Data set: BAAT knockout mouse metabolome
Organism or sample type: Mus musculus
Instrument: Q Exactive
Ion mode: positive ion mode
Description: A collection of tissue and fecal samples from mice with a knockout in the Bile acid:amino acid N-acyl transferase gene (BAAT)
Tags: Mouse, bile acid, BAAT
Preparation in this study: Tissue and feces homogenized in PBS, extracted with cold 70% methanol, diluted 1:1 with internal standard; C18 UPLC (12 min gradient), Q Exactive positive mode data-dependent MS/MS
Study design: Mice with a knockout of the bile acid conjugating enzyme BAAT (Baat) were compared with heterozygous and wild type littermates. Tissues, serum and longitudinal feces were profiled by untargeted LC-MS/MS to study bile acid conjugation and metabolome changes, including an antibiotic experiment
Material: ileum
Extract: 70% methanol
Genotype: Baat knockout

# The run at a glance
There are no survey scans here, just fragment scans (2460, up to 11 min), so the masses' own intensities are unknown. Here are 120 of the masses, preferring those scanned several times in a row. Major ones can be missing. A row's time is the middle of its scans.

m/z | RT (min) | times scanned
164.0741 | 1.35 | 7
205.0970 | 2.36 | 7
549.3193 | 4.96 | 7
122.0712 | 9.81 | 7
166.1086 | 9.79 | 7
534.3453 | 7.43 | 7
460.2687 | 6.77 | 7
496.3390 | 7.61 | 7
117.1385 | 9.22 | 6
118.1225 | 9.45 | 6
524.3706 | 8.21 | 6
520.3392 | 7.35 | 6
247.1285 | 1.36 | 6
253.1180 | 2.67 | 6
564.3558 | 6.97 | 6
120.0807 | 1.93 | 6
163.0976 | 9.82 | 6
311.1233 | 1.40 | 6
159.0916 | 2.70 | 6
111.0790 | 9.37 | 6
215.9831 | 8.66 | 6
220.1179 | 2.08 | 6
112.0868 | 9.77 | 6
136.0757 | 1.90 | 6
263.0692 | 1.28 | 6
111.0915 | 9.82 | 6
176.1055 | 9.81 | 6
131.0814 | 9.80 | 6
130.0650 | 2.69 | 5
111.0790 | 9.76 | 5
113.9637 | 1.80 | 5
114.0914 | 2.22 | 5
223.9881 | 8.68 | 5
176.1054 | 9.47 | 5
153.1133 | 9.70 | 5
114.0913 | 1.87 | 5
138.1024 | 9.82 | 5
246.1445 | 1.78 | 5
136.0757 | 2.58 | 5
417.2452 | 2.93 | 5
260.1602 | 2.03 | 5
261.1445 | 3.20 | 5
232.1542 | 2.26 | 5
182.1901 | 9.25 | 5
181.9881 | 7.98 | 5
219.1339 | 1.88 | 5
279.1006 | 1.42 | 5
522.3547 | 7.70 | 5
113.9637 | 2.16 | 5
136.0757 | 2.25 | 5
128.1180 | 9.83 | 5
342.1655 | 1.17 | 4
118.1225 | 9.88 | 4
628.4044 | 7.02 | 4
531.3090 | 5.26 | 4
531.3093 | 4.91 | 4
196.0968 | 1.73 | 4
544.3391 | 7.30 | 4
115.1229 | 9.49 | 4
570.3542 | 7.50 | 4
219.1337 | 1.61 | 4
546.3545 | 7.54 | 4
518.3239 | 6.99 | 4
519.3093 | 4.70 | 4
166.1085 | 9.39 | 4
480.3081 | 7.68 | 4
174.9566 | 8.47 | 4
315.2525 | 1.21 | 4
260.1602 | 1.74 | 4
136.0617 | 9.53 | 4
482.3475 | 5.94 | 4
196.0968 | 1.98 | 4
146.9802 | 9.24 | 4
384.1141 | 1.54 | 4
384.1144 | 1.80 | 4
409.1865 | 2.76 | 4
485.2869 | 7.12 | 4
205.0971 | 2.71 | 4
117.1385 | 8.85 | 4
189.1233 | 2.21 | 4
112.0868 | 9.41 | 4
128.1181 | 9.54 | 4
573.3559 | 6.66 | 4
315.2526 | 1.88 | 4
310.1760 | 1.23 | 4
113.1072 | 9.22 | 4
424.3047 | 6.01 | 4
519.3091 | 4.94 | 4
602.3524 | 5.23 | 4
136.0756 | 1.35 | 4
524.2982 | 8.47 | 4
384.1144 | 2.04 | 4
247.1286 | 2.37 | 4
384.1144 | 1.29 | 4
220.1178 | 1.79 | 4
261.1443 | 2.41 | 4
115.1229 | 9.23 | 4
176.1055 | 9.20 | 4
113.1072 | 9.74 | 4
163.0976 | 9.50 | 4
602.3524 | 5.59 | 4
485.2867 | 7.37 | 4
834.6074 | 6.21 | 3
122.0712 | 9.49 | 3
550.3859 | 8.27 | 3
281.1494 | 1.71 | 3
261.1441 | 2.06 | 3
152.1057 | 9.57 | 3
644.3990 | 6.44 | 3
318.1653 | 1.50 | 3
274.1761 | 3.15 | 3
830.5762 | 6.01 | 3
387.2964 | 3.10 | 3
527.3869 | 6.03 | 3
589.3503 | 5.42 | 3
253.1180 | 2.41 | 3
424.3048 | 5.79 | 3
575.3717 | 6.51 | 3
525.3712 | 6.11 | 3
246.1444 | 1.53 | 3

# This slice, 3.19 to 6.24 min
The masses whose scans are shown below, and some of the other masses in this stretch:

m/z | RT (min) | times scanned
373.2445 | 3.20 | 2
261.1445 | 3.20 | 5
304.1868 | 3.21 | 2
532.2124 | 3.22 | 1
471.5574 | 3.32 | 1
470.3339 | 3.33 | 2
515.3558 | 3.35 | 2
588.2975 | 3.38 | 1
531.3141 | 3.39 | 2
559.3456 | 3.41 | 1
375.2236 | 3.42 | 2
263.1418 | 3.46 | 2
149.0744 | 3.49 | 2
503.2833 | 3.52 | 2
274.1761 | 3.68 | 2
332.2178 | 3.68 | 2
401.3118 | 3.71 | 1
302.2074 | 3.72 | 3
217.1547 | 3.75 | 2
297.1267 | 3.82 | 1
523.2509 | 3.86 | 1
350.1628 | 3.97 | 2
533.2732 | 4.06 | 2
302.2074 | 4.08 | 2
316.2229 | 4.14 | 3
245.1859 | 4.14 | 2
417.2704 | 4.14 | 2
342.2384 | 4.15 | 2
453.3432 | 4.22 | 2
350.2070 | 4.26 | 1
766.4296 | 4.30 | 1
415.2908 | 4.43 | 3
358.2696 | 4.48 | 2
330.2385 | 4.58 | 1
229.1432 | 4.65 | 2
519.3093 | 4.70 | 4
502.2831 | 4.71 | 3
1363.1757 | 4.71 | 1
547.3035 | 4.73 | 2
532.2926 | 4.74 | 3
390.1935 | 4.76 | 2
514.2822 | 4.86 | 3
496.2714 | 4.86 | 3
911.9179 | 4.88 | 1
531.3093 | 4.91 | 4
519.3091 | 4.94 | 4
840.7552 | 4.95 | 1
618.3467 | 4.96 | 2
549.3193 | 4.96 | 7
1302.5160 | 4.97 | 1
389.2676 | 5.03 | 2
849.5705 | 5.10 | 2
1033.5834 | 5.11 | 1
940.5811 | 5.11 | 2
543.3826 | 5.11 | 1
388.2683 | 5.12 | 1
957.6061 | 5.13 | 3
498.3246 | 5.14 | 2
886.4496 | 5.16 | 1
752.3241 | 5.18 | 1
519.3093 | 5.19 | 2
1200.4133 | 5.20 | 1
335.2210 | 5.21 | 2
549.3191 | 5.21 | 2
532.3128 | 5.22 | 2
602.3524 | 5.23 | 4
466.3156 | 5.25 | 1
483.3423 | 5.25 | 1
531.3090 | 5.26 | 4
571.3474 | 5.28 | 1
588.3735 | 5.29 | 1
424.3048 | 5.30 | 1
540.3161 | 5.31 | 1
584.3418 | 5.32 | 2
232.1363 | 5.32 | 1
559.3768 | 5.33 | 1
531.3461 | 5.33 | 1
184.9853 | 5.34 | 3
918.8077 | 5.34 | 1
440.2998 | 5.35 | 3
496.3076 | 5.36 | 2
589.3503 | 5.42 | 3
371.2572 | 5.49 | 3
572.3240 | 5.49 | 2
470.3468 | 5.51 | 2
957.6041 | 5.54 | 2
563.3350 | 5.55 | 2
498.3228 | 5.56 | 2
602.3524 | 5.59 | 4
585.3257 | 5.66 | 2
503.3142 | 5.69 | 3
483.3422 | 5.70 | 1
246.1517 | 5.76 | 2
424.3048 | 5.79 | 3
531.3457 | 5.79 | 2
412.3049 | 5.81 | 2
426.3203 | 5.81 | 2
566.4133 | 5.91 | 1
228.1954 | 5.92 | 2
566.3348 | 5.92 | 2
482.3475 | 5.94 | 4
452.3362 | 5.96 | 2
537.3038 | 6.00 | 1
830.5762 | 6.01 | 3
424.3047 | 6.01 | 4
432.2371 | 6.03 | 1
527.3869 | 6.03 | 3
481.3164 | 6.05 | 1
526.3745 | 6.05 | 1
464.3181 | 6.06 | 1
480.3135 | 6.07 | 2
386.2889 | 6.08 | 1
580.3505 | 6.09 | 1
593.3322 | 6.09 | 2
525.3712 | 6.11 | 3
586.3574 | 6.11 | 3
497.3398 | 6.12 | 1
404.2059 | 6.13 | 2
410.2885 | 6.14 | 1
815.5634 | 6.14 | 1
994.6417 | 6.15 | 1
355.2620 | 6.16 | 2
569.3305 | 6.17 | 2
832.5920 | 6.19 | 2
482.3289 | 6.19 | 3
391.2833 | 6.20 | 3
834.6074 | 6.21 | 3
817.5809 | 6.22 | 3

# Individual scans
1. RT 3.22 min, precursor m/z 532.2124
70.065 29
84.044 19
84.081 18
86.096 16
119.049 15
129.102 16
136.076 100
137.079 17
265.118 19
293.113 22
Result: Ion C25H31N4O9+, likely [M+H]+ of C25H30N4O9; structure open. What was isolated is the M+1 isotope of that ion.

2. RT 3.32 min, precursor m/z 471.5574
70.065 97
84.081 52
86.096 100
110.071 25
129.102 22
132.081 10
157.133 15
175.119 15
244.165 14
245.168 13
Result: Low-mass fragments fit 157.133 C8H17N2O+, 132.081 C9H10N+, 129.102 C6H13N2O+, 110.071 C5H8N3+, 86.096 C5H12N+, 84.081 C5H10N+, 70.065 C4H8N+. Often a marker: 110.071 (histidine immonium), 86.096 (leucine or isoleucine immonium), 84.081 (lysine or pipecolate immonium); isomers are possible. No confident formula. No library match.

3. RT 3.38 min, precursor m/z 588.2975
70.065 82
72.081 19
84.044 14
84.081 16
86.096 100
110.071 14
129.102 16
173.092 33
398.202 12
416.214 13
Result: Ion formula probably C24H42N7O10+. This spectrum alone may not be enough to confirm it.
Peak formulas, by exact mass: m/z 70.065 C4H8N+; m/z 72.081 C4H10N+; m/z 84.044 C4H6NO+; m/z 84.081 C5H10N+; m/z 86.096 C5H12N+; m/z 110.071 C5H8N3+; m/z 129.102 C6H13N2O+; m/z 173.092 C7H13N2O3+; m/z 416.214 C17H30N5O7+

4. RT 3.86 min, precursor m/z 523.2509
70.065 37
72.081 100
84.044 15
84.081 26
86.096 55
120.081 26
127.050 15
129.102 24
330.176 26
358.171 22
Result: Low-mass fragments fit 129.102 C6H13N2O+, 127.050 C5H7N2O2+, 120.081 C8H10N+, 86.096 C5H12N+, 84.081 C5H10N+, 84.044 C4H6NO+, 72.081 C4H10N+, 70.065 C4H8N+. Often a marker: 120.081 (phenylalanine immonium), 84.081 (lysine or pipecolate immonium), 84.044 (glutamate or glutamine fragment); isomers are possible. No confident formula. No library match.

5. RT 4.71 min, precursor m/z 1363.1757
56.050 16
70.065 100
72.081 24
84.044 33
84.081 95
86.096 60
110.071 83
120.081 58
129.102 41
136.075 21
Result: Low-mass fragments fit 136.075 C8H10NO+, 129.102 C6H13N2O+, 120.081 C8H10N+, 110.071 C5H8N3+, 86.096 C5H12N+, 84.081 C5H10N+, 84.044 C4H6NO+, 72.081 C4H10N+, 70.065 C4H8N+, 56.050 C3H6N+. Often a marker: 136.075 (tyrosine immonium), 120.081 (phenylalanine immonium), 110.071 (histidine immonium); isomers are possible. No confident formula. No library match.

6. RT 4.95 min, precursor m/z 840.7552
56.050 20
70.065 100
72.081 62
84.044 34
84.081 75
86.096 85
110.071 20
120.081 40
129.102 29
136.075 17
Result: Low-mass fragments fit 136.075 C8H10NO+, 129.102 C6H13N2O+, 120.081 C8H10N+, 110.071 C5H8N3+, 86.096 C5H12N+, 84.081 C5H10N+, 84.044 C4H6NO+, 72.081 C4H10N+, 70.065 C4H8N+, 56.050 C3H6N+. Often a marker: 136.075 (tyrosine immonium), 120.081 (phenylalanine immonium), 110.071 (histidine immonium); isomers are possible. No confident formula. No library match.

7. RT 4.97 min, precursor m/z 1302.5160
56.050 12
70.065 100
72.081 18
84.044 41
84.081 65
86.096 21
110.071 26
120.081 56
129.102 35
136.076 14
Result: Low-mass fragments fit 136.076 C8H10NO+, 129.102 C6H13N2O+, 120.081 C8H10N+, 110.071 C5H8N3+, 86.096 C5H12N+, 84.081 C5H10N+, 84.044 C4H6NO+, 72.081 C4H10N+, 70.065 C4H8N+, 56.050 C3H6N+. Often a marker: 120.081 (phenylalanine immonium), 110.071 (histidine immonium), 86.096 (leucine or isoleucine immonium); isomers are possible. No confident formula. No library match.

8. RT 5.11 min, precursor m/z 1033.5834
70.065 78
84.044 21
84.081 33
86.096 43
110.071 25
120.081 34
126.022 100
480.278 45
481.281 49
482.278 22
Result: Low-mass fragments fit 120.081 C8H10N+, 110.071 C5H8N3+, 86.096 C5H12N+, 84.081 C5H10N+, 84.044 C4H6NO+, 70.065 C4H8N+. Often a marker: 120.081 (phenylalanine immonium), 110.071 (histidine immonium), 86.096 (leucine or isoleucine immonium); isomers are possible. No confident formula. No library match.

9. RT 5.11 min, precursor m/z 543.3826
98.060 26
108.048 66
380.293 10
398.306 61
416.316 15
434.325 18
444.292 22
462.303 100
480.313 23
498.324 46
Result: Ion C29H55N2O5S+, likely [M+NH4]+ of C29H51NO5S; structure open. Class: Steroids and steroid derivatives.
Peak formulas, by exact mass: m/z 98.060 C5H8NO+; m/z 108.048 C3H10NOS+; m/z 380.293 C26H38NO+; m/z 398.306 C26H40NO2+; m/z 416.316 C26H42NO3+; m/z 434.325 C26H44NO4+; m/z 444.292 C27H42NO2S+; m/z 462.303 C27H44NO3S+; m/z 480.313 C27H46NO4S+; m/z 498.324 C27H48NO5S+

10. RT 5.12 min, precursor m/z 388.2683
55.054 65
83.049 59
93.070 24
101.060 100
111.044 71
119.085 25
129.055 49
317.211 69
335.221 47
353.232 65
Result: [M+NH4]+ of C20H34O6; best candidate, uncertain: 6-keto-PGF1a, CCCCCC(O)C=CC1C(O)CC(O)C1CC(=O)CCCCC(=O)O. Class: Fatty Acyls.
Possible structures for C20H34O6 [M+NH4]+ (probability): 6-keto-PGF1a, CCCCCC(O)C=CC1C(O)CC(O)C1CC(=O)CCCCC(=O)O, p=0.61; CCCCCC(O)C=CC1C(O)CC2OC(C(O)CCCC(=O)O)CC21, p=0.05; CCCCCC=CCC(O)C=CC(O)C1CC(O)C(CCCC(=O)O)O1, p=0.04; something else, p=0.30
Peak formulas, by exact mass: m/z 55.054 C4H7+; m/z 83.049 C5H7O+; m/z 93.070 C7H9+; m/z 101.060 C5H9O2+; m/z 111.044 C6H7O2+; m/z 119.085 C9H11+; m/z 129.055 C6H9O3+; m/z 317.211 C20H29O3+; m/z 335.221 C20H31O4+; m/z 353.232 C20H33O5+

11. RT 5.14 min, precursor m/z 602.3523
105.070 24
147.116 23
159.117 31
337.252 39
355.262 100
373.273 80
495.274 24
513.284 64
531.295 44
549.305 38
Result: Composition C30H52NO11+; not identified further. Class: Steroids and steroid derivatives.
Peak formulas, by exact mass: m/z 105.070 C8H9+; m/z 147.116 C11H15+; m/z 159.117 C12H15+; m/z 373.273 C24H37O3+; m/z 513.284 C30H41O7+; m/z 531.295 C30H43O8+; m/z 549.305 C30H45O9+

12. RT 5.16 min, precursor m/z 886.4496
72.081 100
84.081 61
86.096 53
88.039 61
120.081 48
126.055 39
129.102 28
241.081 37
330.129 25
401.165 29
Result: Ion formula probably C50H60N7O8+.
Peak formulas, by exact mass: m/z 72.081 C4H10N+; m/z 84.081 C5H10N+; m/z 86.096 C5H12N+; m/z 88.039 C3H6NO2+; m/z 120.081 C8H10N+; m/z 126.055 C6H8NO2+; m/z 129.102 C6H13N2O+; m/z 241.081 C10H13N2O5+

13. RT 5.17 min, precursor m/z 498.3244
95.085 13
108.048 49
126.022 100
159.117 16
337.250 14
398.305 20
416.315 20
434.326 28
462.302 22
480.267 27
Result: Ion C27H48NO5S+, likely [M+H]+ of C27H47NO5S; structure open. Class: Steroids and steroid derivatives.
Possible structures for C27H47NO5S [M+H]+ (probability): CC(CCC(=O)NCCS(C)=O)C1CCC2C3C(O)C(O)C4CC(O)CCC4(C)C3CCC12C (in silico), p=0.17; CC(CCC(=O)NCCS(C)=O)C1CCC2C3C(O)CC4CC(O)CCC4(C)C3CC(O)C12C, p=0.05; something else, p=0.78
Peak formulas, by exact mass: m/z 95.085 C7H11+; m/z 108.048 C3H10NOS+; m/z 126.022 C2H8NO3S+; m/z 159.117 C12H15+; m/z 398.305 C26H40NO2+; m/z 416.315 C26H42NO3+; m/z 434.326 C26H44NO4+; m/z 462.302 C27H44NO3S+

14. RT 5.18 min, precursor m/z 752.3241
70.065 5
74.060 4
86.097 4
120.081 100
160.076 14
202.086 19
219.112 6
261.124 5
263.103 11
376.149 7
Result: Ion formula probably C36H46N7O11+. Class: Polypeptides.
Peak formulas, by exact mass: m/z 70.065 C4H8N+; m/z 120.081 C8H10N+; m/z 160.076 C10H10NO+; m/z 202.086 C12H12NO2+; m/z 219.112 C12H15N2O2+; m/z 261.124 C14H17N2O3+; m/z 376.149 C18H22N3O6+

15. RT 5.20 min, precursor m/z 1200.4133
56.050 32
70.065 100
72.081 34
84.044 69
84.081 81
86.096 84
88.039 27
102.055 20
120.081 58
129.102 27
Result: Low-mass fragments fit 129.102 C6H13N2O+, 120.081 C8H10N+, 102.055 C4H8NO2+, 88.039 C3H6NO2+, 86.096 C5H12N+, 84.081 C5H10N+, 84.044 C4H6NO+, 72.081 C4H10N+, 70.065 C4H8N+, 56.050 C3H6N+. Often a marker: 120.081 (phenylalanine immonium), 86.096 (leucine or isoleucine immonium), 84.081 (lysine or pipecolate immonium); isomers are possible. No confident formula. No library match.

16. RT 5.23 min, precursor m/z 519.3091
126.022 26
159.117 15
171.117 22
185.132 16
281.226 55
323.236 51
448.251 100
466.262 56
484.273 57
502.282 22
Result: Likely CC(CC(=O)NCCS(=O)(=O)O)C1CCC2C3C(O)CC4CC(O)CCC4(C)C3CC(O)C12C or a close isomer (C25H43NO7S, [M+NH4]+). Class: Steroids and steroid derivatives.
Possible structures for C25H43NO7S [M+NH4]+ (probability): CC(CC(=O)NCCS(=O)(=O)O)C1CCC2C3C(O)CC4CC(O)CCC4(C)C3CC(O)C12C, p=0.48; CC12CCC(O)CC1CC(O)C1C2CC(O)C2(C)C(CCCC(=O)NCCS(=O)(=O)O)CCC12, p=0.12; something else, p=0.40
Peak formulas, by exact mass: m/z 126.022 C2H8NO3S+; m/z 159.117 C12H15+; m/z 171.117 C13H15+; m/z 185.132 C14H17+; m/z 281.226 C21H29+; m/z 448.251 C25H38NO4S+; m/z 466.262 C25H40NO5S+; m/z 484.273 C25H42NO6S+; m/z 502.282 C25H44NO7S+

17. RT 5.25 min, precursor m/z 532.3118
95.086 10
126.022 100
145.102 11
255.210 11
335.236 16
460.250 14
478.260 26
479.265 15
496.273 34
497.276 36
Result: Ion C26H47N2O7S+, likely [M+NH4]+ of C26H43NO7S; structure open. Class: Steroids and steroid derivatives. What was isolated is the M+1 isotope of that ion.

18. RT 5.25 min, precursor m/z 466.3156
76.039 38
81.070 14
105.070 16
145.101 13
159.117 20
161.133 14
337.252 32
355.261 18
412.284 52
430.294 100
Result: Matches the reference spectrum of glycocholic acid. Formula C26H43NO6, ion [M+H]+, structure CC(CCC(=O)NCC(=O)O)C1CCC2C3C(O)CC4CC(O)CCC4(C)C3CC(O)C12C. Alternative with the same formula: glycohyocholic acid (CC(CCC(=O)NCC(=O)O)C1CCC2C3C(O)C(O)C4CC(O)CCC4(C)C3CCC12C).
Peak formulas, by exact mass: m/z 76.039 C2H6NO2+; m/z 81.070 C6H9+; m/z 105.070 C8H9+; m/z 145.101 C11H13+; m/z 159.117 C12H15+; m/z 161.133 C12H17+; m/z 337.252 C24H33O+; m/z 412.284 C26H38NO3+; m/z 430.294 C26H40NO4+

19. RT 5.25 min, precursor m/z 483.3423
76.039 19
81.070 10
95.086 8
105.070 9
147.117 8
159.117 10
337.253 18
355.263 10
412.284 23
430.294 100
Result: Appears at about the same time as scan 18, and together they fit one molecule, C26H43NO6, as [M+H]+ there and [M+NH4]+ here. Going by this scan only: Likely glycohyocholic acid, CC(CCC(=O)NCC(=O)O)C1CCC2C3C(O)C(O)C4CC(O)CCC4(C)C3CCC12C or a close isomer (C26H43NO6, [M+NH4]+).
Possible structures for C26H43NO6 [M+NH4]+ (probability): glycohyocholic acid, CC(CCC(=O)NCC(=O)O)C1CCC2C3C(O)C(O)C4CC(O)CCC4(C)C3CCC12C, p=0.43; CC(CCC(=O)NCC(=O)O)C1CCC2C3(O)CCC4CC(O)CCC4(C)C3CC(O)C12C, p=0.06; CC(CCC(=O)NCC(=O)O)C1CCC2C3CC(O)C4(O)CC(O)CCC4(C)C3CCC12C, p=0.05; something else, p=0.46
Peak formulas, by exact mass: m/z 76.039 C2H6NO2+; m/z 81.070 C6H9+; m/z 95.086 C7H11+; m/z 105.070 C8H9+; m/z 147.117 C11H15+; m/z 159.117 C12H15+; m/z 337.253 C24H33O+; m/z 355.263 C24H35O2+; m/z 412.284 C26H38NO3+; m/z 430.294 C26H40NO4+

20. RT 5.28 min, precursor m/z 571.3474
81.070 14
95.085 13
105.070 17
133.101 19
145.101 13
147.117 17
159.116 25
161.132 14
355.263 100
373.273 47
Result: Ion C30H51O10+, likely [M+H]+ of C30H50O10; structure open. Class: Steroids and steroid derivatives.
Possible structures for C30H50O10 [M+H]+ (probability): CC(CCC(=O)O)C1CCC2C3C(O)C(O)C4CC(OC5OC(CO)C(O)C(O)C5O)CCC4(C)C3CCC12C, p=0.10; CC(CCC(=O)O)C1CCC2C3C(O)C(OC4OC(CO)C(O)C(O)C4O)C4CC(O)CCC4(C)C3CCC12C (in silico), p=0.06; something else, p=0.84
Peak formulas, by exact mass: m/z 81.070 C6H9+; m/z 95.085 C7H11+; m/z 105.070 C8H9+; m/z 133.101 C10H13+; m/z 145.101 C11H13+; m/z 147.117 C11H15+; m/z 159.116 C12H15+; m/z 161.132 C12H17+; m/z 373.273 C24H37O3+

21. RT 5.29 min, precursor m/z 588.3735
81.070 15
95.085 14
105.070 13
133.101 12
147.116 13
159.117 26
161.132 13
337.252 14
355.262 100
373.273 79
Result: Appears at about the same time as scan 20, and together they fit one molecule, C30H50O10, as [M+H]+ there and [M+NH4]+ here. The ion is then C30H54NO10+.

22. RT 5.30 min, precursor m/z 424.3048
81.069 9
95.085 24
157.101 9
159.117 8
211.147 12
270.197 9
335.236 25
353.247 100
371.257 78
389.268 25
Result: Likely CC(CCC(=O)O)C1CCC2C3C(=O)C(O)C4CC(O)CCC4(C)C3CCC12C or a close isomer (C24H38O5, [M+NH4]+). Class: Steroids and steroid derivatives.
Possible structures for C24H38O5 [M+NH4]+ (probability): CC(CCC(=O)O)C1CCC2C3C(=O)C(O)C4CC(O)CCC4(C)C3CCC12C, p=0.14; something else, p=0.86
Peak formulas, by exact mass: m/z 81.069 C6H9+; m/z 95.085 C7H11+; m/z 157.101 C12H13+; m/z 159.117 C12H15+; m/z 211.147 C16H19+; m/z 335.236 C24H31O+; m/z 353.247 C24H33O2+; m/z 371.257 C24H35O3+; m/z 389.268 C24H37O4+

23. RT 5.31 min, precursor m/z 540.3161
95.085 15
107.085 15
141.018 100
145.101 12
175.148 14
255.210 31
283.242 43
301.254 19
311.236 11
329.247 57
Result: Ion C28H46NO9+, likely [M+NH4]+ of C28H42O9; structure open.
Peak formulas, by exact mass: m/z 95.085 C7H11+; m/z 107.085 C8H11+; m/z 141.018 C6H5O4+; m/z 145.101 C11H13+; m/z 175.148 C13H19+; m/z 255.210 C19H27+; m/z 283.242 C21H31+; m/z 311.236 C22H31O+; m/z 329.247 C22H33O2+

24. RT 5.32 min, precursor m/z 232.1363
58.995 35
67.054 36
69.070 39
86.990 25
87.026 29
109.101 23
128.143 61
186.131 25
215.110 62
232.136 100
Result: [M+H]+ of C11H21NO2S, probably 2-heptyl-1,3-thiazolidine-4-carboxylic acid, CCCCCCCC1NC(C(=O)O)CS1. Class: Carboxylic acids and derivatives.
Possible structures for C11H21NO2S [M+H]+ (probability): 2-heptyl-1,3-thiazolidine-4-carboxylic acid, CCCCCCCC1NC(C(=O)O)CS1, p=0.71; 2-heptan-3-yl-1,3-thiazolidine-4-carboxylic acid, CCCCC(CC)C1NC(C(=O)O)CS1, p=0.03; something else, p=0.26
Peak formulas, by exact mass: m/z 58.995 C2H3S+; m/z 67.054 C5H7+; m/z 69.070 C5H9+; m/z 86.990 C3H3OS+; m/z 87.026 C4H7S+; m/z 109.101 C8H13+; m/z 128.143 C8H18N+; m/z 186.131 C10H20NS+; m/z 215.110 C11H19O2S+; m/z 232.136 C11H22NO2S+ precursor

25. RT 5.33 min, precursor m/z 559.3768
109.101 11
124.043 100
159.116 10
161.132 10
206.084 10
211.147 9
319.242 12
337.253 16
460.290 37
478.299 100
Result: Ion formula probably C29H55N2O6S+.
Peak formulas, by exact mass: m/z 109.101 C8H13+; m/z 124.043 C3H10NO2S+; m/z 159.116 C12H15+; m/z 161.132 C12H17+; m/z 206.084 C8H16NO3S+; m/z 211.147 C16H19+; m/z 319.242 C16H35N2O2S+; m/z 478.299 C27H44NO4S+

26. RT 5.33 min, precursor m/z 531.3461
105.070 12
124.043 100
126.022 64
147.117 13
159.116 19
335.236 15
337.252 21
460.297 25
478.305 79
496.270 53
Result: [M+NH4]+ of C27H47NO6S; a weak lead is CC(CCC(=O)NCCS(C)(=O)=O)C1CCC2C3C(O)CC4CC(O)CCC4(C)C3CC(O)C12C or something close to it. Class: Steroids and steroid derivatives.
Possible structures for C27H47NO6S [M+NH4]+ (probability): CC(CCC(=O)NCCS(C)(=O)=O)C1CCC2C3C(O)CC4CC(O)CCC4(C)C3CC(O)C12C, p=0.15; CC(CCC(=O)NCCS(=O)(=O)O)C1CCC2C3C(CCC12C)C1(C)CCC(O)CC1CC3(C)O, p=0.07; CC(CCC(=O)NCCS(C)(=O)=O)C1CCC2C3C(O)C(O)C4CC(O)CCC4(C)C3CCC12C (in silico), p=0.04; something else, p=0.74
Peak formulas, by exact mass: m/z 105.070 C8H9+; m/z 124.043 C3H10NO2S+; m/z 126.022 C2H8NO3S+; m/z 147.117 C11H15+; m/z 159.116 C12H15+

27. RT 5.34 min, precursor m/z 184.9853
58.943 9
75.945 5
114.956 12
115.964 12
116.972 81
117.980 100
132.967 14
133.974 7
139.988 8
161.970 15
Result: Reads as inorganic or metal-containing ion.

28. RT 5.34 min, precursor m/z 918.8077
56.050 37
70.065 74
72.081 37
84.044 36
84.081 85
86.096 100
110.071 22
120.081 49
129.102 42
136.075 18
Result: Low-mass fragments fit 136.075 C8H10NO+, 129.102 C6H13N2O+, 120.081 C8H10N+, 110.071 C5H8N3+, 86.096 C5H12N+, 84.081 C5H10N+, 84.044 C4H6NO+, 72.081 C4H10N+, 70.065 C4H8N+, 56.050 C3H6N+. Often a marker: 136.075 (tyrosine immonium), 120.081 (phenylalanine immonium), 110.071 (histidine immonium); isomers are possible. No confident formula. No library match.

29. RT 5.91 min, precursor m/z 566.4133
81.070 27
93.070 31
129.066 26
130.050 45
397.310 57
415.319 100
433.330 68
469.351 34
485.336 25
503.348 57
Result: Low-mass fragments fit 130.050 C5H8NO3+, 129.066 C5H9N2O2+, 93.070 C7H9+, 81.070 C6H9+. No confident formula. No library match.

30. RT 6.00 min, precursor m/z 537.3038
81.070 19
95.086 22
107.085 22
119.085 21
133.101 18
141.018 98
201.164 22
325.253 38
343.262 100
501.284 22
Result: [M+H-H2O]+ of C29H46O10; a weak lead is CC(CC(=O)O)C1CCC2C3C(O)CC4CC(OC5OC(C(=O)O)C(O)C(O)C5O)CCC4(C)C3CCC12C or something close to it. Class: Steroids and steroid derivatives.
Possible structures for C29H46O10 [M+H-H2O]+ (probability): CC(CC(=O)O)C1CCC2C3C(O)CC4CC(OC5OC(C(=O)O)C(O)C(O)C5O)CCC4(C)C3CCC12C, p=0.15; CC(CC(=O)OC1OC(C(=O)O)C(O)C(O)C1O)C1CCC2C3C(O)CC4CC(O)CCC4(C)C3CCC12C, p=0.07; something else, p=0.78
Peak formulas, by exact mass: m/z 81.070 C6H9+; m/z 95.086 C7H11+; m/z 107.085 C8H11+; m/z 119.085 C9H11+; m/z 133.101 C10H13+; m/z 141.018 C6H5O4+; m/z 201.164 C15H21+; m/z 325.253 C23H33O+; m/z 343.262 C23H35O2+; m/z 501.284 C29H41O7+

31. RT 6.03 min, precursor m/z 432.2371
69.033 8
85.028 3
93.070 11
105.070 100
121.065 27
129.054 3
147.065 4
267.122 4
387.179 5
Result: Ion formula probably C24H34NO6+.
Peak formulas, by exact mass: m/z 69.033 C4H5O+; m/z 93.070 C7H9+; m/z 105.070 C8H9+; m/z 121.065 C8H9O+; m/z 267.122 C14H19O5+; m/z 387.179 C22H27O6+

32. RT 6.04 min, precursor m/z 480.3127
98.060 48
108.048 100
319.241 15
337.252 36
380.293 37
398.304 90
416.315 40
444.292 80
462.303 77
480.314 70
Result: Ion formula probably C27H46NO4S+.
Peak formulas, by exact mass: m/z 98.060 C5H8NO+; m/z 108.048 C3H10NOS+; m/z 319.241 C24H31+; m/z 337.252 C24H33O+; m/z 380.293 C26H38NO+; m/z 398.304 C26H40NO2+; m/z 416.315 C26H42NO3+; m/z 444.292 C27H42NO2S+; m/z 462.303 C27H44NO3S+; m/z 480.314 C27H46NO4S+ precursor

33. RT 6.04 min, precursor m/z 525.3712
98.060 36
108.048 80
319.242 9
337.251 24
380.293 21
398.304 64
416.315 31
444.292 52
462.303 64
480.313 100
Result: Neutral losses: C2H7N to 480.313. Candidate ion formulas, none certain: C29H53N2O4S+, score 0.65. If C29H53N2O4S+: peaks explained: 480.313 C27H46NO4S+, 462.303 C27H44NO3S+, 444.292 C27H42NO2S+, 416.315 C26H42NO3+, 398.304 C26H40NO2+, 380.293 C26H38NO+, 337.251 C16H37N2O3S+, 319.242 C16H35N2O2S+, 108.048 C3H10NOS+, 98.060 C5H8NO+. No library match.

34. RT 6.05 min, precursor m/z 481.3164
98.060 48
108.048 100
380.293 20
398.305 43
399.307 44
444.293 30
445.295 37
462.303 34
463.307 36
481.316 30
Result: Neutral losses: H2O to 463.307, 2 H2O to 445.295. Low-mass fragments fit 98.060 C5H8NO+. No confident formula. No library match.

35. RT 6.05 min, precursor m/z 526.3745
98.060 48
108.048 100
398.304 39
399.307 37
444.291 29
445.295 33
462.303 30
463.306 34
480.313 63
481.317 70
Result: Neutral losses: C2H7N to 481.317. Low-mass fragments fit 98.060 C5H8NO+. No confident formula. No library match.

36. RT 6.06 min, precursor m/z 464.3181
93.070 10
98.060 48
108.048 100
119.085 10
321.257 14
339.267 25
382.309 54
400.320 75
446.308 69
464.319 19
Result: Ion formula probably C27H46NO3S+.
Possible structures for C27H47NO4S [M+H-H2O]+ (probability): CC(CCC(=O)NCCS(C)=O)C1CCC2C3C(O)CC4CC(O)CCC4(C)C3CCC12C, p=0.17; CC(CCC(=O)NCCS(C)=O)C1CCC2C3CC(O)C4CC(O)CCC4(C)C3CCC12C (in silico), p=0.12; something else, p=0.71
Peak formulas, by exact mass: m/z 93.070 C7H9+; m/z 98.060 C5H8NO+; m/z 108.048 C3H10NOS+; m/z 119.085 C9H11+; m/z 321.257 C24H33+; m/z 339.267 C24H35O+; m/z 382.309 C26H40NO+; m/z 400.320 C26H42NO2+; m/z 446.308 C27H44NO2S+; m/z 464.319 C27H46NO3S+ precursor

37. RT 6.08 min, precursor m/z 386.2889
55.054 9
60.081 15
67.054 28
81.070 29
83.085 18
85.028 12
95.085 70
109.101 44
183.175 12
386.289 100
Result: Composition C21H40NO5+; not identified further.
Peak formulas, by exact mass: m/z 55.054 C4H7+; m/z 60.081 C3H10N+; m/z 67.054 C5H7+; m/z 81.070 C6H9+; m/z 83.085 C6H11+; m/z 85.028 C4H5O2+; m/z 95.085 C7H11+; m/z 109.101 C8H13+; m/z 183.175 C12H23O+; m/z 386.289 C21H40NO5+ precursor

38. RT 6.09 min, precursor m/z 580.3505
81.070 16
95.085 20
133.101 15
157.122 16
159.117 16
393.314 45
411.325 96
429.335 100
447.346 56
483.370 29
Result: Ion C28H54NO9S+, likely [M+NH4]+ of C28H50O9S; structure open.

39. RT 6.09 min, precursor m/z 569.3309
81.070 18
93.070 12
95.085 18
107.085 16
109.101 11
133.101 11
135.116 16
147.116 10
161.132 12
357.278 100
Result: Likely CC(CCC(=O)O)C1CCC2C3C(O)CC4CC(OC5OC(C(=O)O)C(O)C(O)C5O)CCC4(C)C3CCC12C or a close isomer (C30H48O10, [M+H]+). Class: Steroids and steroid derivatives.
Peak formulas, by exact mass: m/z 81.070 C6H9+; m/z 93.070 C7H9+; m/z 95.085 C7H11+; m/z 107.085 C8H11+; m/z 109.101 C8H13+; m/z 133.101 C10H13+; m/z 135.116 C10H15+; m/z 147.116 C11H15+; m/z 161.132 C12H17+; m/z 357.278 C24H37O2+

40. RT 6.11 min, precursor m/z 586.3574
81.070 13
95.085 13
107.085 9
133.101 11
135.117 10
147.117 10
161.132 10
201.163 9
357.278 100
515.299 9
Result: Comes out with scan 39, and together they fit one molecule, C30H48O10, as [M+H]+ there and [M+NH4]+ here. Without that clue: [M+NH4]+ of C30H48O10; a weak lead is chenodeoxycholoyl-24-O-(beta-glucuronate), CC(CCC(=O)OC1OC(C(=O)O)C(O)C(O)C1O)C1CCC2C3C(O)CC4CC(O)CCC4(C)C3CCC12C or something close to it. Class: Steroids and steroid derivatives.
Possible structures for C30H48O10 [M+NH4]+ (probability): chenodeoxycholoyl-24-O-(beta-glucuronate), CC(CCC(=O)OC1OC(C(=O)O)C(O)C(O)C1O)C1CCC2C3C(O)CC4CC(O)CCC4(C)C3CCC12C, p=0.22; hyodeoxycholate 6-O-(beta-glucuronate), CC(CCC(=O)O)C1CCC2C3CC(OC4OC(C(=O)O)C(O)C(O)C4O)C4CC(O)CCC4(C)C3CCC12C, p=0.13; hyodeoxycholoyl-24-O-(beta-glucuronate), CC(CCC(=O)OC1OC(C(=O)O)C(O)C(O)C1O)C1CCC2C3CC(O)C4CC(O)CCC4(C)C3CCC12C, p=0.08; deoxycholoyl-24-O-(beta-glucuronate), CC(CCC(=O)OC1OC(C(=O)O)C(O)C(O)C1O)C1CCC2C3CCC4CC(O)CCC4(C)C3CC(O)C12C, p=0.08; CC(CCC(=O)O)C1CCC2C3C(O)CC4CC(OC5OC(C(=O)O)C(O)C(O)C5O)CCC4(C)C3CCC12C, p=0.06; something else, p=0.43
Peak formulas, by exact mass: m/z 81.070 C6H9+; m/z 95.085 C7H11+; m/z 107.085 C8H11+; m/z 133.101 C10H13+; m/z 135.117 C10H15+; m/z 147.117 C11H15+; m/z 161.132 C12H17+; m/z 201.163 C15H21+; m/z 357.278 C24H37O2+; m/z 515.299 C30H43O7+

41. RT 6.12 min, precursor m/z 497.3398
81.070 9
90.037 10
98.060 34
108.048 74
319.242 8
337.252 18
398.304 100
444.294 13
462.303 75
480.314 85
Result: Ion C27H49N2O4S+, likely [M+NH4]+ of C27H45NO4S; structure open. Class: Steroids and steroid derivatives.
Possible structures for C27H45NO4S [M+NH4]+ (probability): CC(CCC(=O)NCCS(C)=O)C1CCC2C3C(O)CC4CC(=O)CCC4(C)C3CCC12C (in silico), p=0.19; something else, p=0.81
Peak formulas, by exact mass: m/z 81.070 C6H9+; m/z 90.037 C3H8NS+; m/z 98.060 C5H8NO+; m/z 108.048 C3H10NOS+; m/z 398.304 C26H40NO2+; m/z 444.294 C27H42NO2S+; m/z 462.303 C27H44NO3S+; m/z 480.314 C27H46NO4S+

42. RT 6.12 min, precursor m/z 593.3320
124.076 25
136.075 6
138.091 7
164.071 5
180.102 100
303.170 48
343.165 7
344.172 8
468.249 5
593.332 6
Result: [M+H]+ of C33H44N4O6, probably Urobilinogen, CCC1=C(C)C(Cc2[nH]c(Cc3[nH]c(CC4NC(=O)C(C)=C4CC)c(C)c3CCC(=O)O)c(CCC(=O)O)c2C)NC1=O. Class: Tetrapyrroles and derivatives.
Possible structures for C33H44N4O6 [M+H]+ (probability): Urobilinogen, CCC1=C(C)C(Cc2[nH]c(Cc3[nH]c(CC4NC(=O)C(C)=C4CC)c(C)c3CCC(=O)O)c(CCC(=O)O)c2C)NC1=O, p=0.71; CCC1=C(C)C(Cc2[nH]c(Cc3[nH]c(CC4NC(=O)C(CC)=C4C)c(C)c3CCC(=O)O)c(CCC(=O)O)c2C)NC1=O, p=0.06; something else, p=0.23
Peak formulas, by exact mass: m/z 124.076 C7H10NO+; m/z 136.075 C8H10NO+; m/z 138.091 C8H12NO+; m/z 164.071 C9H10NO2+; m/z 180.102 C10H14NO2+; m/z 303.170 C17H23N2O3+; m/z 343.165 C19H23N2O4+; m/z 468.249 C26H34N3O5+; m/z 593.332 C33H45N4O6+ precursor

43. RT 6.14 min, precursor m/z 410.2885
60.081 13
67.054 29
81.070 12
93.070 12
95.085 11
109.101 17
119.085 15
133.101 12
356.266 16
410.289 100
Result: Ion C23H40NO5+, likely [M+H]+ of C23H39NO5; structure open. A better scan would help confirm this.
Peak formulas, by exact mass: m/z 60.081 C3H10N+; m/z 67.054 C5H7+; m/z 81.070 C6H9+; m/z 93.070 C7H9+; m/z 95.085 C7H11+; m/z 109.101 C8H13+; m/z 119.085 C9H11+; m/z 133.101 C10H13+; m/z 410.289 C23H40NO5+ precursor

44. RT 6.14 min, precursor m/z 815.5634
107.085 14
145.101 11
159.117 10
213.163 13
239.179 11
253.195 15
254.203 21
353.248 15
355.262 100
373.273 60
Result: Ion formula probably C48H79O10+. This ion alone may not settle the call.
Peak formulas, by exact mass: m/z 107.085 C8H11+; m/z 145.101 C11H13+; m/z 159.117 C12H15+; m/z 213.163 C16H21+; m/z 239.179 C18H23+; m/z 253.195 C19H25+; m/z 254.203 C19H26+•; m/z 353.248 C24H33O2+; m/z 355.262 C24H35O2+; m/z 373.273 C24H37O3+

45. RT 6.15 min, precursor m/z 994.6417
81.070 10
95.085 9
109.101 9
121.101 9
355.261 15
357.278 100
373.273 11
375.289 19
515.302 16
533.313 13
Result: Low-mass fragments fit 121.101 C9H13+, 109.101 C8H13+, 95.085 C7H11+, 81.070 C6H9+. No confident formula. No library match.

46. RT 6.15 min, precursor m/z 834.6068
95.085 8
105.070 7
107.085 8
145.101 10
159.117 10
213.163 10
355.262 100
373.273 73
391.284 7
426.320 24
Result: [2M+NH4]+ of C24H40O5; best candidate, uncertain: cholic acid, CC(CCC(=O)O)C1CCC2C3C(O)CC4CC(O)CCC4(C)C3CC(O)C12C. Class: Steroids and steroid derivatives. This ion alone may not settle the call.
Peak formulas, by exact mass: m/z 95.085 C7H11+; m/z 105.070 C8H9+; m/z 107.085 C8H11+; m/z 145.101 C11H13+; m/z 159.117 C12H15+; m/z 213.163 C16H21+; m/z 355.262 C24H35O2+; m/z 373.273 C24H37O3+; m/z 391.284 C24H39O4+; m/z 426.320 C24H44NO5+

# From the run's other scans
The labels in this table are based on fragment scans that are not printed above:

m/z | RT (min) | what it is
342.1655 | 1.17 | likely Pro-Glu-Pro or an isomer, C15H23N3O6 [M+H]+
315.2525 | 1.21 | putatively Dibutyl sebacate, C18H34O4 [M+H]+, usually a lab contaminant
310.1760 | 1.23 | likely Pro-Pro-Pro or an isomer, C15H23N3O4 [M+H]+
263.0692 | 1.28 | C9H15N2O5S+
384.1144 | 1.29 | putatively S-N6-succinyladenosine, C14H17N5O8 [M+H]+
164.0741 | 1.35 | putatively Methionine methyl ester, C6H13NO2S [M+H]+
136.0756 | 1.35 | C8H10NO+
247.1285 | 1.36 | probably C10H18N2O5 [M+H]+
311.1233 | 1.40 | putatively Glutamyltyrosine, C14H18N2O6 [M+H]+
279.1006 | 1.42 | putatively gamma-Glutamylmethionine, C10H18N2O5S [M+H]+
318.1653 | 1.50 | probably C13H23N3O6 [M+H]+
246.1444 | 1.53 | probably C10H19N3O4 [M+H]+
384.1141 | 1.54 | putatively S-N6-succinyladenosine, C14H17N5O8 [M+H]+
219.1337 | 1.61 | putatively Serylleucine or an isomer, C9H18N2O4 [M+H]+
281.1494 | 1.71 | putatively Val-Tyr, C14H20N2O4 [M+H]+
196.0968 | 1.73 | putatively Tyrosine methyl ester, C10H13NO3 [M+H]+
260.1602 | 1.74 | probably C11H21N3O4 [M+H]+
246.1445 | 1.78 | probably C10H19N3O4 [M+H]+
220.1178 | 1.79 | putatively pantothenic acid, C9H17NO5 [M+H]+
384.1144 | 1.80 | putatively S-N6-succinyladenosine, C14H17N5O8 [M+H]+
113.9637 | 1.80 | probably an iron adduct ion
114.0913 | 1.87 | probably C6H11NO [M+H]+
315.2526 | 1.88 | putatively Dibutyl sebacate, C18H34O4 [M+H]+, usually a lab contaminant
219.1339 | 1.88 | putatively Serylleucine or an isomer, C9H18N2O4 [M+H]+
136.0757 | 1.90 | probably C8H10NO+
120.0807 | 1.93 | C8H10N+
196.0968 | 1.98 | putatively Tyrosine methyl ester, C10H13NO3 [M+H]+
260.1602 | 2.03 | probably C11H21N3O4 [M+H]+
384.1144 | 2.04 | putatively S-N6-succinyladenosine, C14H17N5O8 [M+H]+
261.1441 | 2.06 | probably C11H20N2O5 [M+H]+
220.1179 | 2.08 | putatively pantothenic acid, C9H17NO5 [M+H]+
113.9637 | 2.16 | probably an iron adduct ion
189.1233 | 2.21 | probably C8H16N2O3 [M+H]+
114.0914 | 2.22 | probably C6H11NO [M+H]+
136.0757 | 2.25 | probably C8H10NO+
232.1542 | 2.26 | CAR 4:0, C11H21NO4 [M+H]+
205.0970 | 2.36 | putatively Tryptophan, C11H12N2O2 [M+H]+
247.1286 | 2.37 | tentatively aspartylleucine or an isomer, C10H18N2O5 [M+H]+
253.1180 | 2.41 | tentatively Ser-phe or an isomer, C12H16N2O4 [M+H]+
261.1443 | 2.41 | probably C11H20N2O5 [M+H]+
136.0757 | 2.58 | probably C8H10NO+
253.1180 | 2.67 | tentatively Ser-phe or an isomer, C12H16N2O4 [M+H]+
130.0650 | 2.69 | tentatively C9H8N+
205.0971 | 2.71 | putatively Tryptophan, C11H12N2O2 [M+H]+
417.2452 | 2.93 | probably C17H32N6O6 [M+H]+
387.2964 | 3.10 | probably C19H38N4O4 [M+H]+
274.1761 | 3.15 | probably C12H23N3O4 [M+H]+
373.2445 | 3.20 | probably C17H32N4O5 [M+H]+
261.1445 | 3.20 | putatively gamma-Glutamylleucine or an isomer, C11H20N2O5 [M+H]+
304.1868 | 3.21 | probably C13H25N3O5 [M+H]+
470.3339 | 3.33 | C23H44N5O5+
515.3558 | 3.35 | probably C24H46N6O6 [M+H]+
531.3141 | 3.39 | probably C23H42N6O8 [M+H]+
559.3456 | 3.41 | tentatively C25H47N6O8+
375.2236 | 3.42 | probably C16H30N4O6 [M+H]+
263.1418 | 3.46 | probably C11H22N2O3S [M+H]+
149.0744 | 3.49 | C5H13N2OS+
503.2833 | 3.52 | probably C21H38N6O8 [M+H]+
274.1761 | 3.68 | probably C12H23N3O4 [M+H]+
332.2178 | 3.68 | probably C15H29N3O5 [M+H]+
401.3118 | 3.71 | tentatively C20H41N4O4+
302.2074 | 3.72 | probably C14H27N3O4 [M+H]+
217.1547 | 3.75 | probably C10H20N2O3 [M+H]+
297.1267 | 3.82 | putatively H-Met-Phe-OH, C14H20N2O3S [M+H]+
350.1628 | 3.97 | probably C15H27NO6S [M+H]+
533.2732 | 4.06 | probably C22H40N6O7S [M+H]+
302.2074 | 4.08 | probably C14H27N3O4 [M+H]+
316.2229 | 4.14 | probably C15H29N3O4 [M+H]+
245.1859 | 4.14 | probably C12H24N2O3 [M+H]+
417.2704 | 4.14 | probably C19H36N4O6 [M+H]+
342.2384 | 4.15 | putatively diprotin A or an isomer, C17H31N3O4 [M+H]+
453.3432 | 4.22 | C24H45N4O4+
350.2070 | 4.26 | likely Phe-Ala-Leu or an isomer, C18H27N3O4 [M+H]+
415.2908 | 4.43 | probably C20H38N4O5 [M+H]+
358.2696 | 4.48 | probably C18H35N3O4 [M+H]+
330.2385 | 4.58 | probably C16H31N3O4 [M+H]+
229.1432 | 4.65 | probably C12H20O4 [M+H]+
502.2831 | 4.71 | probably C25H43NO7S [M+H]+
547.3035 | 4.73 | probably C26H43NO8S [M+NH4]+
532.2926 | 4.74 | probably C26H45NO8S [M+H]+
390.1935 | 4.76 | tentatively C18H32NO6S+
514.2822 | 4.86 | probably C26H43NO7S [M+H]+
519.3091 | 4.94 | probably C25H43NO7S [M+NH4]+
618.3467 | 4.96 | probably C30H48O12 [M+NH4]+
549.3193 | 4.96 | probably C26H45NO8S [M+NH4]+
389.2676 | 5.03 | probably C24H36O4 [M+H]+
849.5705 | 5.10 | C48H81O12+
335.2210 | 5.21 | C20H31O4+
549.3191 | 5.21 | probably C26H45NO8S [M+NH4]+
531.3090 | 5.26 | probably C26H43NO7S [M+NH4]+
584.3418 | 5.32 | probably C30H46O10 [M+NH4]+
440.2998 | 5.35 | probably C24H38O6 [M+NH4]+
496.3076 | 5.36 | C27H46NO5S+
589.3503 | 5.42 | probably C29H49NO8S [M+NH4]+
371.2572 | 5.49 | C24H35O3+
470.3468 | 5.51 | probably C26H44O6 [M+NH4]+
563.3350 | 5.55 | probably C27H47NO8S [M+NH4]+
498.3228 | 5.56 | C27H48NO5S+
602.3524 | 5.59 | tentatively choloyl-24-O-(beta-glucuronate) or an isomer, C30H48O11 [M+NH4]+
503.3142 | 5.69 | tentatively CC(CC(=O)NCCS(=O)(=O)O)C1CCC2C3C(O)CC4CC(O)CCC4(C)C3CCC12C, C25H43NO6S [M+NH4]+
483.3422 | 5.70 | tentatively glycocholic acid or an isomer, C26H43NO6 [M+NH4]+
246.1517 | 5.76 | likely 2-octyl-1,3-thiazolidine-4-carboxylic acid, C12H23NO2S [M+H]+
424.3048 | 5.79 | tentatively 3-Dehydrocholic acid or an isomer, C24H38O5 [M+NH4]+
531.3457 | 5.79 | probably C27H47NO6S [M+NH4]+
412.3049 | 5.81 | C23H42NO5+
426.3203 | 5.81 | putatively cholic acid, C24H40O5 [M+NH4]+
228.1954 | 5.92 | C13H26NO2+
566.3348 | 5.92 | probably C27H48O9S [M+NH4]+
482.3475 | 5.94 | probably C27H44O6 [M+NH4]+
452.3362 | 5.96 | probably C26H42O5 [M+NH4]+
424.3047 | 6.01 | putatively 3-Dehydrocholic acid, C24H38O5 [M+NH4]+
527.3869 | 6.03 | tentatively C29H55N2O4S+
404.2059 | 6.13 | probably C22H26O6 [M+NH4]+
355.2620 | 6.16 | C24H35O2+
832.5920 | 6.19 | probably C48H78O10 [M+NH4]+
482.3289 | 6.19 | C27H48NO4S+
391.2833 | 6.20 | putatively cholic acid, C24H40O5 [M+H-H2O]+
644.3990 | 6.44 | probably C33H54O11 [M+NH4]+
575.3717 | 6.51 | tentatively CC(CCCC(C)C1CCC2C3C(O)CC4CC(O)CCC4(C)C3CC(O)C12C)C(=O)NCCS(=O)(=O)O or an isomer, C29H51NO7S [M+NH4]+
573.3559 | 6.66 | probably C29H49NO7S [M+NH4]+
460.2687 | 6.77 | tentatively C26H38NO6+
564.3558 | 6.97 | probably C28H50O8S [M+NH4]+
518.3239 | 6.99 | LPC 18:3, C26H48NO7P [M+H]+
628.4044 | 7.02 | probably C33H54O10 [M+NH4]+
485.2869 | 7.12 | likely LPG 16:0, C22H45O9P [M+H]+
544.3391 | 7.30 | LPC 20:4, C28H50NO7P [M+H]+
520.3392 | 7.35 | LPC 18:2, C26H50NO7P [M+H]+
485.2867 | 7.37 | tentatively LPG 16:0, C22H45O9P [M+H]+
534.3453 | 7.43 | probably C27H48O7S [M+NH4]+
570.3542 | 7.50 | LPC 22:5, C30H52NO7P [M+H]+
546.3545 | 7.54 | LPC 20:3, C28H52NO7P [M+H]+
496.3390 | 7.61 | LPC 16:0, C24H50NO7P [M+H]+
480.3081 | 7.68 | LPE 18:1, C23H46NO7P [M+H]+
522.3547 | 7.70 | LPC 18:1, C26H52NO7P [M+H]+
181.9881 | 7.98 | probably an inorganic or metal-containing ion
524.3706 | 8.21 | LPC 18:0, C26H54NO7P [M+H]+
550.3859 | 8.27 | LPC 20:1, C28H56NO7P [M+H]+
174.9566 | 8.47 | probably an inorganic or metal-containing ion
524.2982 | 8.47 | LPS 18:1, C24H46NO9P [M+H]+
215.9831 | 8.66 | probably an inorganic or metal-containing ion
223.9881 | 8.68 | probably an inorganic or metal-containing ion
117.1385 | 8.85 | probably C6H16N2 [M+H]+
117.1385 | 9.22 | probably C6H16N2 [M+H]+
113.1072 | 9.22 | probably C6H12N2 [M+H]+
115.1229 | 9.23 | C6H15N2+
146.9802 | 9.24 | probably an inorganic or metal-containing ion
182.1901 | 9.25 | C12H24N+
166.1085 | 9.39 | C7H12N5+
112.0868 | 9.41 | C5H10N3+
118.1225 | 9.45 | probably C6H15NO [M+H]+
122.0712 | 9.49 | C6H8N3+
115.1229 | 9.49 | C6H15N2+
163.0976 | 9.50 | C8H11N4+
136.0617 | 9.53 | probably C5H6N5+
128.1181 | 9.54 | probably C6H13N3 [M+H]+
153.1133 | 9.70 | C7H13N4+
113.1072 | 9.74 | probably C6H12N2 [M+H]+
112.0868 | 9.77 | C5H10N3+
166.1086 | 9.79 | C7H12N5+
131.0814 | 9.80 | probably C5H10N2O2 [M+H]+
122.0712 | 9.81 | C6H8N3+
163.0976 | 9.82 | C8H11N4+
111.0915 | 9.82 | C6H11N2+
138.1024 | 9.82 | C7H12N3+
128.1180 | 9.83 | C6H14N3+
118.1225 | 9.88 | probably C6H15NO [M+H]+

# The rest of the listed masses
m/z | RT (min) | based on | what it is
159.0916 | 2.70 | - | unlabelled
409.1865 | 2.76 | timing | probably [2M+H]+ of the molecule that gives 205.0971 (putatively Tryptophan)
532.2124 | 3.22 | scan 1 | perhaps an isotope peak of C25H31N4O9+
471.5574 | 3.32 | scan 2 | unlabelled
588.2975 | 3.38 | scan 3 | tentatively C24H42N7O10+
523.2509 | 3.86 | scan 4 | unlabelled
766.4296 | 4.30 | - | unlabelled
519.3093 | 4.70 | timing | probably [M+NH4]+ of the molecule that gives 502.2831 (C25H43NO7S)
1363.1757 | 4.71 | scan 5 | unlabelled
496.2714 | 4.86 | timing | probably [M+H-H2O]+ of the molecule that gives 514.2822 (C26H43NO7S)
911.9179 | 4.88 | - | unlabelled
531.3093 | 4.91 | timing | probably [M+NH4]+ of the molecule that gives 514.2822 (C26H43NO7S)
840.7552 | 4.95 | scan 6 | unlabelled
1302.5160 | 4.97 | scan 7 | unlabelled
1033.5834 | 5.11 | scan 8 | unlabelled
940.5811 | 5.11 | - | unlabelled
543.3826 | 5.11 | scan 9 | probably C29H51NO5S [M+NH4]+
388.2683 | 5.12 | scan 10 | tentatively 6-keto-PGF1a, C20H34O6 [M+NH4]+
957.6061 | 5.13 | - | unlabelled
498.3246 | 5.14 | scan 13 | probably C27H47NO5S [M+H]+
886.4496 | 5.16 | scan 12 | tentatively C50H60N7O8+
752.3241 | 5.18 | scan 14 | tentatively C36H46N7O11+
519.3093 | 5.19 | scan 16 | likely CC(CC(=O)NCCS(=O)(=O)O)C1CCC2C3C(O)CC4CC(O)CCC4(C)C3CC(O)C12C or an isomer, C25H43NO7S [M+NH4]+
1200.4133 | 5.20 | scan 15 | unlabelled
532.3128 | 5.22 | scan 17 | perhaps an isotope peak of C26H47N2O7S+
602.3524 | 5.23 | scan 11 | C30H52NO11+
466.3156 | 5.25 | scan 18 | putatively glycocholic acid or an isomer, C26H43NO6 [M+H]+
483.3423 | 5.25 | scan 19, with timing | likely glycohyocholic acid or an isomer, C26H43NO6 [M+NH4]+, though it may just be [M+NH4]+ of the molecule that gives 466.3156 (putatively glycocholic acid or an isomer)
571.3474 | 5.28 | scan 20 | probably C30H50O10 [M+H]+
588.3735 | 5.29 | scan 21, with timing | probably [M+NH4]+ of the molecule that gives 571.3474 (C30H50O10)
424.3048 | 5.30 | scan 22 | likely CC(CCC(=O)O)C1CCC2C3C(=O)C(O)C4CC(O)CCC4(C)C3CCC12C or an isomer, C24H38O5 [M+NH4]+
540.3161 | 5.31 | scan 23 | probably C28H42O9 [M+NH4]+
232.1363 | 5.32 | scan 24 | likely 2-heptyl-1,3-thiazolidine-4-carboxylic acid, C11H21NO2S [M+H]+
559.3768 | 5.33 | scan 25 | tentatively C29H55N2O6S+
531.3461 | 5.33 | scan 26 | tentatively CC(CCC(=O)NCCS(C)(=O)=O)C1CCC2C3C(O)CC4CC(O)CCC4(C)C3CC(O)C12C or an isomer, C27H47NO6S [M+NH4]+
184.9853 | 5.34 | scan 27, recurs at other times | probably an inorganic or metal-containing ion (perhaps background, or a peak's tail)
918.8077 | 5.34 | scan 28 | unlabelled
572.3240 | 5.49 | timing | probably [M+H]+ of the molecule that gives 589.3503 (C29H49NO8S)
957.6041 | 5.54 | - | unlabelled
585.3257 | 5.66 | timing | probably [M+H]+ of the molecule that gives 602.3524 (tentatively choloyl-24-O-(beta-glucuronate) or an isomer)
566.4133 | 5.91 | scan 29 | unlabelled
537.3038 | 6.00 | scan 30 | tentatively CC(CC(=O)O)C1CCC2C3C(O)CC4CC(OC5OC(C(=O)O)C(O)C(O)C5O)CCC4(C)C3CCC12C or an isomer, C29H46O10 [M+H-H2O]+
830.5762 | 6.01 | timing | probably [2M+NH4]+ of the molecule that gives 424.3047 (putatively 3-Dehydrocholic acid)
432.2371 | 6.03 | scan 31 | tentatively C24H34NO6+
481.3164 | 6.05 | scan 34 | unlabelled
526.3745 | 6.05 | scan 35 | unlabelled
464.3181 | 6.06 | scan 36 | tentatively C27H46NO3S+
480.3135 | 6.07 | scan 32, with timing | probably [M+H]+ of the molecule that gives 497.3398 (C27H45NO4S)
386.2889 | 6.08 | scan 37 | C21H40NO5+
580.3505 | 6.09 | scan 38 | probably C28H50O9S [M+NH4]+
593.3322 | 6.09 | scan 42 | likely Urobilinogen, C33H44N4O6 [M+H]+
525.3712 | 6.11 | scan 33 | unlabelled
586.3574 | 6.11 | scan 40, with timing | tentatively chenodeoxycholoyl-24-O-(beta-glucuronate) or an isomer, C30H48O10 [M+NH4]+, though it may just be [M+NH4]+ of the molecule that gives 569.3305 (C30H48O10)
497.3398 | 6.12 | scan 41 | probably C27H45NO4S [M+NH4]+
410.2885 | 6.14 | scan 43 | probably C23H39NO5 [M+H]+
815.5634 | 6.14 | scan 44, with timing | probably [M+H]+ of the molecule that gives 832.5920 (C48H78O10)
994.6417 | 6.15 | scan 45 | unlabelled
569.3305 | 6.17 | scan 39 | likely CC(CCC(=O)O)C1CCC2C3C(O)CC4CC(OC5OC(C(=O)O)C(O)C(O)C5O)CCC4(C)C3CCC12C or an isomer, C30H48O10 [M+H]+
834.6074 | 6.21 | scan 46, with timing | probably [2M+NH4]+ of the molecule that gives 391.2833 (putatively cholic acid)
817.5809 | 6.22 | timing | probably [2M+H]+ of the molecule that gives 391.2833 (putatively cholic acid)
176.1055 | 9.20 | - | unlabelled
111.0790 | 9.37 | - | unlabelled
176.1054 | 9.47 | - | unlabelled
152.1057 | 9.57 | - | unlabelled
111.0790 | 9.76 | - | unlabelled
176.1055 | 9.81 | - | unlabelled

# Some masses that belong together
- At 2.71 min, 2 masses probably come from one molecule, putatively Tryptophan (C11H12N2O2): 205.0971 [M+H]+ and 409.1865 [2M+H]+.
- At 4.71 min, 2 masses probably come from one molecule, C25H43NO7S: 502.2831 [M+H]+ and 519.3093 [M+NH4]+.
- At 4.86 min, 3 masses probably come from one molecule, C26H43NO7S: 514.2822 [M+H]+, 531.3093 [M+NH4]+ and 496.2714 [M+H-H2O]+.
- At 5.28 min, 2 masses probably come from one molecule, C30H50O10: 571.3474 [M+H]+ and 588.3735 [M+NH4]+.
- At 5.42 min, 2 masses probably come from one molecule, C29H49NO8S: 589.3503 [M+NH4]+ and 572.3240 [M+H]+.
- At 5.59 min, 2 masses probably come from one molecule, tentatively choloyl-24-O-(beta-glucuronate) or an isomer (C30H48O11): 602.3524 [M+NH4]+ and 585.3257 [M+H]+.
- At 6.01 min, 2 masses probably come from one molecule, putatively 3-Dehydrocholic acid (C24H38O5): 424.3047 [M+NH4]+ and 830.5762 [2M+NH4]+.
- At 6.12 min, 2 masses probably come from one molecule, C27H45NO4S: 497.3398 [M+NH4]+ and 480.3135 [M+H]+.
- At 6.19 min, 2 masses probably come from one molecule, C48H78O10: 832.5920 [M+NH4]+ and 815.5634 [M+H]+.
- At 6.20 min, 3 masses probably come from one molecule, putatively cholic acid (C24H40O5): 391.2833 [M+H-H2O]+, 817.5809 [2M+H]+ and 834.6074 [2M+NH4]+.